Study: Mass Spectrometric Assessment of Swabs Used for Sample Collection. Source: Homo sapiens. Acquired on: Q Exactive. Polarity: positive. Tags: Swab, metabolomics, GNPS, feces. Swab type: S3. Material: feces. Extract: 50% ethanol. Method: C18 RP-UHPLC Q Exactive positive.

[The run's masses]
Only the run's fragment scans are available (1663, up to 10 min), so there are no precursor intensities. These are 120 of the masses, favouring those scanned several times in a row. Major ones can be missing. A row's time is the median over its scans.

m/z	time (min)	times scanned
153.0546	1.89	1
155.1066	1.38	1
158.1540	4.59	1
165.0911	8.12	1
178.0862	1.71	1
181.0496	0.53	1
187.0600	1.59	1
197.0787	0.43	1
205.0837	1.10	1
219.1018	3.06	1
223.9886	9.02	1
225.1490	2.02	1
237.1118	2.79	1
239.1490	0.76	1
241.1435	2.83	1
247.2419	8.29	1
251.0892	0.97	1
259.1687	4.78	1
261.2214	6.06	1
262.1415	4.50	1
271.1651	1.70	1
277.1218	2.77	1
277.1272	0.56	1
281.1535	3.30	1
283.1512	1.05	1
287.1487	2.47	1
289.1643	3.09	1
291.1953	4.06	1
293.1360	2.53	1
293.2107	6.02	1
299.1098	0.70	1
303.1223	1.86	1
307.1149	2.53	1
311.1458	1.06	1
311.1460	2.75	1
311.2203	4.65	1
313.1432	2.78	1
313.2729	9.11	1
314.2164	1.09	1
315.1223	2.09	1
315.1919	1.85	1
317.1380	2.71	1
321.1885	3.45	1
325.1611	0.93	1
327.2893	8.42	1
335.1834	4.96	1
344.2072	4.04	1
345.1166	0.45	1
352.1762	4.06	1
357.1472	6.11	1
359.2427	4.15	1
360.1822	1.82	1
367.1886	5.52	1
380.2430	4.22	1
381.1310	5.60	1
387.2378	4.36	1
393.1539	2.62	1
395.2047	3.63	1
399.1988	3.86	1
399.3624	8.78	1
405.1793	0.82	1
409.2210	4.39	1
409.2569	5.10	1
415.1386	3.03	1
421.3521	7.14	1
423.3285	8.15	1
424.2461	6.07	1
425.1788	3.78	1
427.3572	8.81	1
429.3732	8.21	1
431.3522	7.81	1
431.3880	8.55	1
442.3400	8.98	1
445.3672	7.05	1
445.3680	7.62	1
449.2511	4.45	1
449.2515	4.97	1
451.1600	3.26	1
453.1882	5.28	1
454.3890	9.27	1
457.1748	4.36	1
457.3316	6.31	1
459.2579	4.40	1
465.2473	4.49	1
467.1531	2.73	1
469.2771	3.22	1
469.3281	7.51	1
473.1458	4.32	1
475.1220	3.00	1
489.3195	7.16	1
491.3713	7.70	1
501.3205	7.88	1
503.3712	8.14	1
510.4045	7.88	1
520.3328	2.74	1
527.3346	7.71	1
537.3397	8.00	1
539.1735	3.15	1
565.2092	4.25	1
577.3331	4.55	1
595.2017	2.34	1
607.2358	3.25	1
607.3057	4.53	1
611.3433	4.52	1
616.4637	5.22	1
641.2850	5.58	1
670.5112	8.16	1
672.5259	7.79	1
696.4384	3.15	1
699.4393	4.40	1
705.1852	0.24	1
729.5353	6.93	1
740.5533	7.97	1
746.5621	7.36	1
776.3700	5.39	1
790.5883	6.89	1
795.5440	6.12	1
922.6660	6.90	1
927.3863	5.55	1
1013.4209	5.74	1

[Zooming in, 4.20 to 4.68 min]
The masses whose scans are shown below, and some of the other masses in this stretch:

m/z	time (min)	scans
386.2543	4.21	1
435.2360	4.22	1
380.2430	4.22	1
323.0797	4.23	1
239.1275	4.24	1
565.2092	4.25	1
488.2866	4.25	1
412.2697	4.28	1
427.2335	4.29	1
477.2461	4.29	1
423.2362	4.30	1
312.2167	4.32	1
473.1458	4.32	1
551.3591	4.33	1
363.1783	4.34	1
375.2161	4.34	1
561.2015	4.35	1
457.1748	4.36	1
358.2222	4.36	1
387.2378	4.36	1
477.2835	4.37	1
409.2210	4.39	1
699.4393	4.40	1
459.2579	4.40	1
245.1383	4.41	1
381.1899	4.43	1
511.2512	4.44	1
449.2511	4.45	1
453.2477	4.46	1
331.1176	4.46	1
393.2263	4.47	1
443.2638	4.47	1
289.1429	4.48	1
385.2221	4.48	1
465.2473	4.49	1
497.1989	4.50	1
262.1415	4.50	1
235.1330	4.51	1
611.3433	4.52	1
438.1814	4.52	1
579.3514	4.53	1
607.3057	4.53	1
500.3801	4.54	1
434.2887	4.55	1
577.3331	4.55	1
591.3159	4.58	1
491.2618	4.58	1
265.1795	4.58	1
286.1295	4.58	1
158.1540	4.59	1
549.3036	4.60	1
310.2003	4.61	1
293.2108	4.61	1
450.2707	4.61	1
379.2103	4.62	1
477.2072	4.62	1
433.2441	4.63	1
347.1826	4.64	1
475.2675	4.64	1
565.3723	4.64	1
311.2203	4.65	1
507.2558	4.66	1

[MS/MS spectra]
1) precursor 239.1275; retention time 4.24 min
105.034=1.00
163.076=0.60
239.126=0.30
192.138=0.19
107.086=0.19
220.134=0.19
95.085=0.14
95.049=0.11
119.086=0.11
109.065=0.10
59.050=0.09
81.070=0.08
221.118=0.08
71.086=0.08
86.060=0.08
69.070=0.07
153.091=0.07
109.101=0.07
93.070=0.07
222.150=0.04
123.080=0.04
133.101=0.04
Likely formula C13H18O4 ([M+H]+, ion C13H19O4+). A better scan would help confirm this.
Fragment ions:
- 239.126 = precursor
- 221.118 = C13H17O3+ (H2O lost)
- 163.076 = C10H11O2+ (C3H8O2 lost)
- 153.091 = C9H13O2+ (C4H6O2 lost)
- 133.101 = C10H13+
- 123.080 = C8H11O+
- 119.086 = C9H11+
- 109.101 = C8H13+
- 109.065 = C7H9O+
- 107.086 = C8H11+
- 105.034 = C7H5O+
- 95.085 = C7H11+
- 95.049 = C6H7O+
- 93.070 = C7H9+
- 81.070 = C6H9+
- 71.086 = C5H11+
- 69.070 = C5H9+
- 59.050 = C3H7O+

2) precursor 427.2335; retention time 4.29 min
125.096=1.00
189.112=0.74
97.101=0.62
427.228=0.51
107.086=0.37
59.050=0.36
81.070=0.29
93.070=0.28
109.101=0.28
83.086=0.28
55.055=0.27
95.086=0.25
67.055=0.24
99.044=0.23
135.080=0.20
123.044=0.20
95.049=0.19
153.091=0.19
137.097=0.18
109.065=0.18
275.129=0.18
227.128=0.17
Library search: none. Ranked ion formulas (unconfirmed): C23H31N4O4+, score 0.39. Low-mass fragments fit 137.097 C9H13O+, 125.096 C8H13O+, 109.101 C8H13+, 109.065 C7H9O+, 107.086 C8H11+, 99.044 C5H7O2+, 97.101 C7H13+, 95.086 C7H11+, 95.049 C6H7O+, 93.070 C7H9+, 83.086 C6H11+, 81.070 C6H9+, 67.055 C5H7+, 59.050 C3H7O+, 55.055 C4H7+.

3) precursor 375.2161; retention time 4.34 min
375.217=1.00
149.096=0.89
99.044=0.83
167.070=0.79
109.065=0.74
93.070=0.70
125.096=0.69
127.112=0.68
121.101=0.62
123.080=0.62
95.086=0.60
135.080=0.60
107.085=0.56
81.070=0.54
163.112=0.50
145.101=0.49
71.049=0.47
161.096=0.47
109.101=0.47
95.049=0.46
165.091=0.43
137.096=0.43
Ion formula probably C20H32NaO5+.
Fragment ions:
- 375.217 = precursor
- 167.070 = C9H11O3+
- 165.091 = C10H13O2+
- 163.112 = C11H15O+
- 161.096 = C11H13O+
- 149.096 = C10H13O+
- 145.101 = C11H13+
- 137.096 = C9H13O+
- 135.080 = C9H11O+
- 127.112 = C8H15O+
- 125.096 = C8H13O+
- 123.080 = C8H11O+
- 121.101 = C9H13+
- 109.101 = C8H13+
- 109.065 = C7H9O+
- 107.085 = C8H11+
- 99.044 = C5H7O2+
- 95.086 = C7H11+
- 95.049 = C6H7O+
- 93.070 = C7H9+
- 81.070 = C6H9+
- 71.049 = C4H7O+

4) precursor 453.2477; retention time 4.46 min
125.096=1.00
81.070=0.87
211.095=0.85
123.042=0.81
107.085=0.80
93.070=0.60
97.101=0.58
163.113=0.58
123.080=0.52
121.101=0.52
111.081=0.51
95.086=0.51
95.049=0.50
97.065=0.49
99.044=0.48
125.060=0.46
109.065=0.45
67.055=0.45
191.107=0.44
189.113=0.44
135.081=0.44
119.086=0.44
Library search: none. No formula scored well. Low-mass fragments fit 163.113 C11H15O+, 135.081 C9H11O+, 125.096 C8H13O+, 125.060 C7H9O2+, 121.101 C9H13+, 119.086 C9H11+, 111.081 C7H11O+, 107.085 C8H11+, 99.044 C5H7O2+, 97.101 C7H13+, 97.065 C6H9O+, 95.086 C7H11+, 95.049 C6H7O+, 93.070 C7H9+, 81.070 C6H9+, 67.055 C5H7+.

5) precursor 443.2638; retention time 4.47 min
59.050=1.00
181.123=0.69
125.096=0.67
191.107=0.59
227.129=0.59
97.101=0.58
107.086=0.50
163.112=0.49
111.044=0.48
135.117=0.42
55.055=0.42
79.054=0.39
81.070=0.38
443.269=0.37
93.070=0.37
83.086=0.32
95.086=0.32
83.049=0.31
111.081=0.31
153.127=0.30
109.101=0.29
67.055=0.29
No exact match. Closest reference: Bonactin, CCC(O)CC1CCC(C(C)C(=O)OC(C)CC2CCC(C(C)C(=O)O)O2)O1 ([M+H]+ 401.2534), shifted by +42.0106 (+C2H2O). Likely C23H38O8, observed as [M+H]+. Treat the relationship as a lead only.
Fragment ions:
- 443.269 = precursor
- 227.129 = C12H19O4+
- 191.107 = C12H15O2+
- 181.123 = C11H17O2+
- 163.112 = C11H15O+
- 153.127 = C10H17O+
- 135.117 = C10H15+
- 125.096 = C8H13O+
- 111.081 = C7H11O+
- 111.044 = C6H7O2+
- 107.086 = C8H11+
- 97.101 = C7H13+
- 95.086 = C7H11+
- 93.070 = C7H9+
- 83.086 = C6H11+
- 83.049 = C5H7O+
- 81.070 = C6H9+
- 79.054 = C6H7+
- 67.055 = C5H7+
- 59.050 = C3H7O+
- 55.055 = C4H7+

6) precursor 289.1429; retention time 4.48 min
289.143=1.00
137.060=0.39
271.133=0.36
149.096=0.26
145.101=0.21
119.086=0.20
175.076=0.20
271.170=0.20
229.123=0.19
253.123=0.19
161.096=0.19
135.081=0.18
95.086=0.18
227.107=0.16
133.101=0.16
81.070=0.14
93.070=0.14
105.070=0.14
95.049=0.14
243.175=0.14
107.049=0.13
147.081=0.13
Ion formula probably C17H21O4+.
Fragment ions:
- 289.143 = precursor
- 271.133 = C17H19O3+ (H2O lost)
- 253.123 = C17H17O2+ (2 H2O lost)
- 229.123 = C15H17O2+ (C2H4O2 lost)
- 227.107 = C15H15O2+ (C2H6O2 lost)
- 175.076 = C11H11O2+
- 161.096 = C11H13O+
- 149.096 = C10H13O+
- 147.081 = C10H11O+
- 145.101 = C11H13+
- 137.060 = C8H9O2+
- 135.081 = C9H11O+
- 133.101 = C10H13+
- 119.086 = C9H11+
- 107.049 = C7H7O+
- 105.070 = C8H9+
- 95.086 = C7H11+
- 95.049 = C6H7O+
- 93.070 = C7H9+
- 81.070 = C6H9+

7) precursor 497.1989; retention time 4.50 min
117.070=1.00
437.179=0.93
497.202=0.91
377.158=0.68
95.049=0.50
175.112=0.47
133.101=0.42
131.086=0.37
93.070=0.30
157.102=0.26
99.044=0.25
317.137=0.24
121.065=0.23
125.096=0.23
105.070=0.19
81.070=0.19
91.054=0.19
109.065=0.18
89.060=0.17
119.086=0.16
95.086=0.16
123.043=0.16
Likely formula C22H34O11 ([M+Na]+, ion C22H34NaO11+).
Fragment ions:
- 497.202 = precursor
- 437.179 = C20H30NaO9+ (C2H4O2 lost)
- 317.137 = C16H22NaO5+
- 175.112 = C12H15O+
- 157.102 = C12H13+
- 133.101 = C10H13+
- 131.086 = C10H11+
- 125.096 = C8H13O+
- 123.043 = C5H8NaO2+
- 121.065 = C8H9O+
- 119.086 = C9H11+
- 117.070 = C9H9+
- 109.065 = C7H9O+
- 105.070 = C8H9+
- 99.044 = C5H7O2+
- 95.086 = C7H11+
- 95.049 = C6H7O+
- 93.070 = C7H9+
- 91.054 = C7H7+
- 89.060 = C4H9O2+
- 81.070 = C6H9+

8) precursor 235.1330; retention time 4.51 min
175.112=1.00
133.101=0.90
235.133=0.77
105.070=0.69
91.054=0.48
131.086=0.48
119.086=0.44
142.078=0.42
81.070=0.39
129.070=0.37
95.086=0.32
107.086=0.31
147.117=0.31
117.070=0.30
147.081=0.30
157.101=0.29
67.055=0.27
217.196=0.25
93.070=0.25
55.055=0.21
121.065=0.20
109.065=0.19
Level 3: related to the [M+H]+ ion of 1-Oxo-ibuprofen, CC(C)C(=O)c1ccc(C(C)C(=O)O)cc1, with +CH2 (+14.0157 Da). That gives C14H18O3 ([M+H]+). The formula is firmer than the structure.
Fragment ions:
- 235.133 = precursor
- 175.112 = C12H15O+ (C2H4O2 lost)
- 157.101 = C12H13+ (C2H6O3 lost)
- 147.117 = C11H15+ (C3H4O3 lost)
- 142.078 = C11H10+•
- 133.101 = C10H13+
- 131.086 = C10H11+
- 129.070 = C10H9+
- 121.065 = C8H9O+
- 119.086 = C9H11+
- 117.070 = C9H9+
- 109.065 = C7H9O+
- 107.086 = C8H11+
- 105.070 = C8H9+
- 95.086 = C7H11+
- 93.070 = C7H9+
- 91.054 = C7H7+
- 81.070 = C6H9+
- 67.055 = C5H7+
- 55.055 = C4H7+

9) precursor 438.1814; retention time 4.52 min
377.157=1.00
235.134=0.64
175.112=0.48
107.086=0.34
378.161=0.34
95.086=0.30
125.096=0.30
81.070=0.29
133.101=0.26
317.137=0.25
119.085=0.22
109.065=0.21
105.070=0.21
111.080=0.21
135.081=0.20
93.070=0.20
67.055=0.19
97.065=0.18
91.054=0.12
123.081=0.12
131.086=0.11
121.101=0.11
Ion formula probably C20H30NaO9+. The selected precursor is its M+1 isotope peak.

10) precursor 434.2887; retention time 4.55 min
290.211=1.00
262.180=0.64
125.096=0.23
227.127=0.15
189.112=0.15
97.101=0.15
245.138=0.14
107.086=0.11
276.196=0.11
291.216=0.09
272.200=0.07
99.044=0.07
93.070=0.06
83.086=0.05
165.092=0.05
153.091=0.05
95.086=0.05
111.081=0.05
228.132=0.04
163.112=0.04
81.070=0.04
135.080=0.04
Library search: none. Ranked ion formulas (unconfirmed): C25H40NO5+, score 0.66. Assuming C25H40NO5+: fragment formulas: 290.211 C18H28NO2+, 276.196 C17H26NO2+, 272.200 C18H26NO+, 262.180 C16H24NO2+, 245.138 C12H21O5+, 227.127 C12H19O4+, 189.112 C9H17O4+, 165.092 C10H13O2+, 163.112 C11H15O+, 153.091 C9H13O2+, 135.080 C9H11O+, 125.096 C8H13O+, 111.081 C7H11O+, 107.086 C8H11+, 99.044 C5H7O2+, 97.101 C7H13+, 95.086 C7H11+, 93.070 C7H9+, 83.086 C6H11+, 81.070 C6H9+.

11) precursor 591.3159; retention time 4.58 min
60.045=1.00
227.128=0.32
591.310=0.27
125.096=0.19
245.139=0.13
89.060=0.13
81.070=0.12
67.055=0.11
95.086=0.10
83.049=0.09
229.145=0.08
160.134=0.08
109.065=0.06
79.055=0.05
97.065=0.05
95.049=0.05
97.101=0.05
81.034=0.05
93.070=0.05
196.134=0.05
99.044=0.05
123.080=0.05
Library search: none. No formula scored well. Low-mass fragments fit 160.134 C8H18NO2+, 125.096 C8H13O+, 109.065 C7H9O+, 97.101 C7H13+, 95.086 C7H11+, 95.049 C6H7O+, 89.060 C4H9O2+, 83.049 C5H7O+, 81.070 C6H9+, 79.055 C6H7+, 67.055 C5H7+, 60.045 C2H6NO+.

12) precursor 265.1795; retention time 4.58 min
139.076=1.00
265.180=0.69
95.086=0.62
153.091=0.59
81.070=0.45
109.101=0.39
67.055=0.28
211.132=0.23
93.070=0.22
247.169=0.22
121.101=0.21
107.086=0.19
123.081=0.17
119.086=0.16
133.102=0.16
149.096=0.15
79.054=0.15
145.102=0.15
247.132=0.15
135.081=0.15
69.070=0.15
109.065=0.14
Ion formula C16H25O3+; adduct and structure open.
Fragment ions:
- 265.180 = precursor
- 247.169 = C16H23O2+ (H2O lost)
- 211.132 = C12H19O3+ (C4H6 lost)
- 153.091 = C9H13O2+
- 149.096 = C10H13O+
- 145.102 = C11H13+
- 139.076 = C8H11O2+
- 135.081 = C9H11O+
- 133.102 = C10H13+
- 123.081 = C8H11O+
- 121.101 = C9H13+
- 119.086 = C9H11+
- 109.101 = C8H13+
- 109.065 = C7H9O+
- 107.086 = C8H11+
- 95.086 = C7H11+
- 93.070 = C7H9+
- 81.070 = C6H9+
- 79.054 = C6H7+
- 69.070 = C5H9+
- 67.055 = C5H7+

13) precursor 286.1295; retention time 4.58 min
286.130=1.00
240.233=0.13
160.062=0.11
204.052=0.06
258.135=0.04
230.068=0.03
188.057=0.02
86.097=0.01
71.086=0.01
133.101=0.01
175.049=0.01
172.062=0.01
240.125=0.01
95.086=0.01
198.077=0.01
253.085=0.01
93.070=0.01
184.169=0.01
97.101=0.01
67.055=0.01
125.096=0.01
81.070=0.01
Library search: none. No formula scored well. Precursor loses CO to 258.135, C4H8 to 230.068. Low-mass fragments fit 160.062 C7H6N5+, 133.101 C10H13+, 97.101 C7H13+, 95.086 C7H11+, 93.070 C7H9+, 86.097 C5H12N+, 71.086 C5H11+.

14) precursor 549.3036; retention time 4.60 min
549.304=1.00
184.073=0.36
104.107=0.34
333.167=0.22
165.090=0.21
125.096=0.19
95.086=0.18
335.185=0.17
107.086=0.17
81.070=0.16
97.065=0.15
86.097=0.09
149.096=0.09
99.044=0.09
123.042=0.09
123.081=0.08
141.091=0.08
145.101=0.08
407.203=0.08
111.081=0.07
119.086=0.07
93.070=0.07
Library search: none. No formula scored well. Low-mass fragments fit 145.101 C11H13+, 125.096 C8H13O+, 123.081 C8H11O+, 119.086 C9H11+, 111.081 C7H11O+, 107.086 C8H11+, 104.107 C5H14NO+, 99.044 C5H7O2+, 97.065 C6H9O+, 95.086 C7H11+, 93.070 C7H9+, 86.097 C5H12N+, 81.070 C6H9+.

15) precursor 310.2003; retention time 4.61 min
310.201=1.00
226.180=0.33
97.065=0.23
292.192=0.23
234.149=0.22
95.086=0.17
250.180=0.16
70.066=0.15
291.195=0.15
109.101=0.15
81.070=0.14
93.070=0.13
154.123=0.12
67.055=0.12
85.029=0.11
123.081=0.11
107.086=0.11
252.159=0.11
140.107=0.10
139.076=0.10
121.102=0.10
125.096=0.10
Level 4: C17H28NO4+.
Fragment ions:
- 310.201 = precursor
- 292.192 = C17H26NO3+ (H2O lost)
- 252.159 = C14H22NO3+ (C3H6O lost)
- 250.180 = C15H24NO2+ (C2H4O2 lost)
- 234.149 = C14H20NO2+ (C3H8O2 lost)
- 226.180 = C13H24NO2+ (C4H4O2 lost)
- 154.123 = C9H16NO+
- 140.107 = C8H14NO+
- 139.076 = C8H11O2+
- 125.096 = C8H13O+
- 123.081 = C8H11O+
- 121.102 = C9H13+
- 109.101 = C8H13+
- 107.086 = C8H11+
- 97.065 = C6H9O+
- 95.086 = C7H11+
- 93.070 = C7H9+
- 85.029 = C4H5O2+
- 81.070 = C6H9+
- 70.066 = C4H8N+
- 67.055 = C5H7+

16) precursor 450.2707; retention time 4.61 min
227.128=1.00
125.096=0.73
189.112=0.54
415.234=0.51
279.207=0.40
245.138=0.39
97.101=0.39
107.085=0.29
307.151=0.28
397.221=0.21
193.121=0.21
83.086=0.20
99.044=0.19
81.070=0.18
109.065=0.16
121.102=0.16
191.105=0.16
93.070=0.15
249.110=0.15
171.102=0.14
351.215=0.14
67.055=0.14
Ion formula probably C21H40NO9+.
Fragment ions:
- 415.234 = C21H35O8+ (H2O + NH3 lost)
- 397.221 = C21H33O7+ (2 H2O + NH3 lost)
- 245.138 = C12H21O5+
- 227.128 = C12H19O4+
- 189.112 = C9H17O4+
- 171.102 = C9H15O3+
- 125.096 = C8H13O+
- 121.102 = C9H13+
- 109.065 = C7H9O+
- 107.085 = C8H11+
- 99.044 = C5H7O2+
- 97.101 = C7H13+
- 93.070 = C7H9+
- 83.086 = C6H11+
- 81.070 = C6H9+
- 67.055 = C5H7+

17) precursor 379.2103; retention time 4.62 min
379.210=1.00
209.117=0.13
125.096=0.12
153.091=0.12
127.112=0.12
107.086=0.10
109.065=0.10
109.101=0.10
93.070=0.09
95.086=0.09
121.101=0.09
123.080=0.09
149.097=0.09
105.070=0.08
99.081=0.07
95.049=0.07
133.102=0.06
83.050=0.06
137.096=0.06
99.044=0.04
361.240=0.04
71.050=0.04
Ion formula probably C19H32NaO6+. This ion alone may not settle the call.
Fragment ions:
- 379.210 = precursor
- 209.117 = C12H17O3+
- 153.091 = C9H13O2+
- 149.097 = C10H13O+
- 137.096 = C9H13O+
- 133.102 = C10H13+
- 127.112 = C8H15O+
- 125.096 = C8H13O+
- 123.080 = C8H11O+
- 121.101 = C9H13+
- 109.101 = C8H13+
- 109.065 = C7H9O+
- 107.086 = C8H11+
- 105.070 = C8H9+
- 99.081 = C6H11O+
- 99.044 = C5H7O2+
- 95.086 = C7H11+
- 95.049 = C6H7O+
- 93.070 = C7H9+
- 83.050 = C5H7O+
- 71.050 = C4H7O+

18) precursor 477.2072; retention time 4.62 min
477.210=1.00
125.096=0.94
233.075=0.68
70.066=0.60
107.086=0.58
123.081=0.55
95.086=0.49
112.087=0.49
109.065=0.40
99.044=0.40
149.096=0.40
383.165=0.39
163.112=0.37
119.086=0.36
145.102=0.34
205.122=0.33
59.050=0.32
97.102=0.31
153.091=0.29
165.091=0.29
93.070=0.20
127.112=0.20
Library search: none. No formula scored well. Low-mass fragments fit 163.112 C11H15O+, 149.096 C10H13O+, 145.102 C11H13+, 127.112 C8H15O+, 125.096 C8H13O+, 123.081 C8H11O+, 119.086 C9H11+, 112.087 C5H10N3+, 109.065 C7H9O+, 107.086 C8H11+, 99.044 C5H7O2+, 97.102 C7H13+, 95.086 C7H11+, 93.070 C7H9+, 70.066 C4H8N+, 59.050 C3H7O+.

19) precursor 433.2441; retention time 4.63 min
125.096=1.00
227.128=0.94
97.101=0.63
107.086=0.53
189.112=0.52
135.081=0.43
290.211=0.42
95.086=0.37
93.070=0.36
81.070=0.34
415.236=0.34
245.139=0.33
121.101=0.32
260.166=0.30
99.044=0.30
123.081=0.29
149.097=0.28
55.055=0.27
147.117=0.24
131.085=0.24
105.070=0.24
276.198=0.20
Ion formula probably C21H37O9+. This ion alone may not settle the call.
Fragment ions:
- 245.139 = C12H21O5+
- 227.128 = C12H19O4+
- 189.112 = C9H17O4+
- 149.097 = C10H13O+
- 147.117 = C11H15+
- 135.081 = C9H11O+
- 131.085 = C10H11+
- 125.096 = C8H13O+
- 123.081 = C8H11O+
- 121.101 = C9H13+
- 107.086 = C8H11+
- 105.070 = C8H9+
- 99.044 = C5H7O2+
- 97.101 = C7H13+
- 95.086 = C7H11+
- 93.070 = C7H9+
- 81.070 = C6H9+
- 55.055 = C4H7+

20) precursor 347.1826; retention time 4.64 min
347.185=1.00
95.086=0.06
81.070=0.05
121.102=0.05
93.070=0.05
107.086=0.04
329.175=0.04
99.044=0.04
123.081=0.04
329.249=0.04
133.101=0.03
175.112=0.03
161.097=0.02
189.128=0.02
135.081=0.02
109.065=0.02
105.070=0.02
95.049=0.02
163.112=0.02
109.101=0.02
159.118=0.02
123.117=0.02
Likely formula C18H28O5 ([M+Na]+, ion C18H28NaO5+).
Fragment ions:
- 347.185 = precursor
- 189.128 = C13H17O+
- 175.112 = C12H15O+
- 163.112 = C11H15O+
- 161.097 = C11H13O+
- 159.118 = C12H15+
- 135.081 = C9H11O+
- 133.101 = C10H13+
- 123.117 = C9H15+
- 123.081 = C8H11O+
- 121.102 = C9H13+
- 109.101 = C8H13+
- 109.065 = C7H9O+
- 107.086 = C8H11+
- 105.070 = C8H9+
- 99.044 = C5H7O2+
- 95.086 = C7H11+
- 95.049 = C6H7O+
- 93.070 = C7H9+
- 81.070 = C6H9+

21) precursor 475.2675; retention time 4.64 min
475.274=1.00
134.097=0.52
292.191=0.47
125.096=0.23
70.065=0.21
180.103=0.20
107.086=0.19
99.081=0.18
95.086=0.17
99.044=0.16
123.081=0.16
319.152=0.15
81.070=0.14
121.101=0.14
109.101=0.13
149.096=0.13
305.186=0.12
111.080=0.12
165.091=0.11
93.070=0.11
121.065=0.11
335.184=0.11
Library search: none. No formula scored well. Low-mass fragments fit 134.097 C9H12N+, 123.081 C8H11O+, 121.101 C9H13+, 121.065 C8H9O+, 111.080 C7H11O+, 109.101 C8H13+, 107.086 C8H11+, 99.081 C6H11O+, 99.044 C5H7O2+, 95.086 C7H11+, 93.070 C7H9+, 81.070 C6H9+, 70.065 C4H8N+.

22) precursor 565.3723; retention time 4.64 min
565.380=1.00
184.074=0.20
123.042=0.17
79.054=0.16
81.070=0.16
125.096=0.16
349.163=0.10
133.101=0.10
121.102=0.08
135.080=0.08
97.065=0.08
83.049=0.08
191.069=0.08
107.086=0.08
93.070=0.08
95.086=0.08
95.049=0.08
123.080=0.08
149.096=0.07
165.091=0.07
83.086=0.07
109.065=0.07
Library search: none. No formula scored well. Low-mass fragments fit 149.096 C10H13O+, 133.101 C10H13+, 125.096 C8H13O+, 121.102 C9H13+, 107.086 C8H11+, 97.065 C6H9O+, 95.086 C7H11+, 95.049 C6H7O+, 93.070 C7H9+, 83.086 C6H11+, 83.049 C5H7O+, 81.070 C6H9+, 79.054 C6H7+.

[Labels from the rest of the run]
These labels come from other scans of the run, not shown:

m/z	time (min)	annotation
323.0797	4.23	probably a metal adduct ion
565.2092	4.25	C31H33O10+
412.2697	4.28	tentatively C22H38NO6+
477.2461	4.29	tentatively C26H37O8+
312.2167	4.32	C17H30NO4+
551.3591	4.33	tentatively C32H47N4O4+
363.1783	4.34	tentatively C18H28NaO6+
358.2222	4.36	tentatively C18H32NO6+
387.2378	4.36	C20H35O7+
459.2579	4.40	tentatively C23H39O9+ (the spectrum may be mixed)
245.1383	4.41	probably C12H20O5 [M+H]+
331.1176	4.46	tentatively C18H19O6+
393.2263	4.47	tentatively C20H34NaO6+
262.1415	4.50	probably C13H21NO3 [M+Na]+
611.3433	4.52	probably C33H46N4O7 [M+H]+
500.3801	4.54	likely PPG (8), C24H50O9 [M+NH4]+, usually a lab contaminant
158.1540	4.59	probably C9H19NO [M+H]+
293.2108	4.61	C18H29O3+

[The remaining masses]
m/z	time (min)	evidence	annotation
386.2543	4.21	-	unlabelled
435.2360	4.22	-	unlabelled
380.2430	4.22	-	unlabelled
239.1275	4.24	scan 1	probably C13H18O4 [M+H]+
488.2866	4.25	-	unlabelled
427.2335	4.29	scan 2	unlabelled
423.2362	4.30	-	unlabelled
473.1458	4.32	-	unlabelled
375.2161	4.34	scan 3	tentatively C20H32NaO5+
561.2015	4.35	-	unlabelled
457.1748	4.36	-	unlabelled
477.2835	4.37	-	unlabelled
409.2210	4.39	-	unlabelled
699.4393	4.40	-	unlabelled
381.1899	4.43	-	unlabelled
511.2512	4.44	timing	probably [2M+Na]+ of the molecule that gives 245.1383 (C12H20O5)
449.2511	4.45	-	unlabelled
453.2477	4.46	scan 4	unlabelled
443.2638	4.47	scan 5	probably C23H38O8 [M+H]+
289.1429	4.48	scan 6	tentatively C17H21O4+
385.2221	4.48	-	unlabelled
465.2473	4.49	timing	probably [M+Na]+ of the molecule that gives 443.2638 (C23H38O8)
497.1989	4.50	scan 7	probably C22H34O11 [M+Na]+
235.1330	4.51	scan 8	probably C14H18O3 [M+H]+
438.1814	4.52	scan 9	perhaps an isotope peak of C20H30NaO9+
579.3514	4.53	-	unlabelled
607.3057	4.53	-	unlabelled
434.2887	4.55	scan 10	unlabelled
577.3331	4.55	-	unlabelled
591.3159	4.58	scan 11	unlabelled
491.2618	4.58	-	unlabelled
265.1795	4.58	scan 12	C16H25O3+
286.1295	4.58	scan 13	unlabelled
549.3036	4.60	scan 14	unlabelled
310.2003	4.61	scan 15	C17H28NO4+
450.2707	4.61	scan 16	tentatively C21H40NO9+
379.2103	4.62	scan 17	tentatively C19H32NaO6+
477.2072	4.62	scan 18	unlabelled
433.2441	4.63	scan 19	tentatively C21H37O9+
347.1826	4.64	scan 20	probably C18H28O5 [M+Na]+
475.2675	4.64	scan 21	unlabelled
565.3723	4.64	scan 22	unlabelled
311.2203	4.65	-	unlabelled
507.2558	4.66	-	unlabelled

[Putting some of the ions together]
- At 4.41 min, 2 masses probably come from one molecule, C12H20O5: 245.1383 [M+H]+ and 511.2512 [2M+Na]+.
- At 4.47 min, 2 masses probably come from one molecule, C23H38O8: 443.2638 [M+H]+ and 465.2473 [M+Na]+.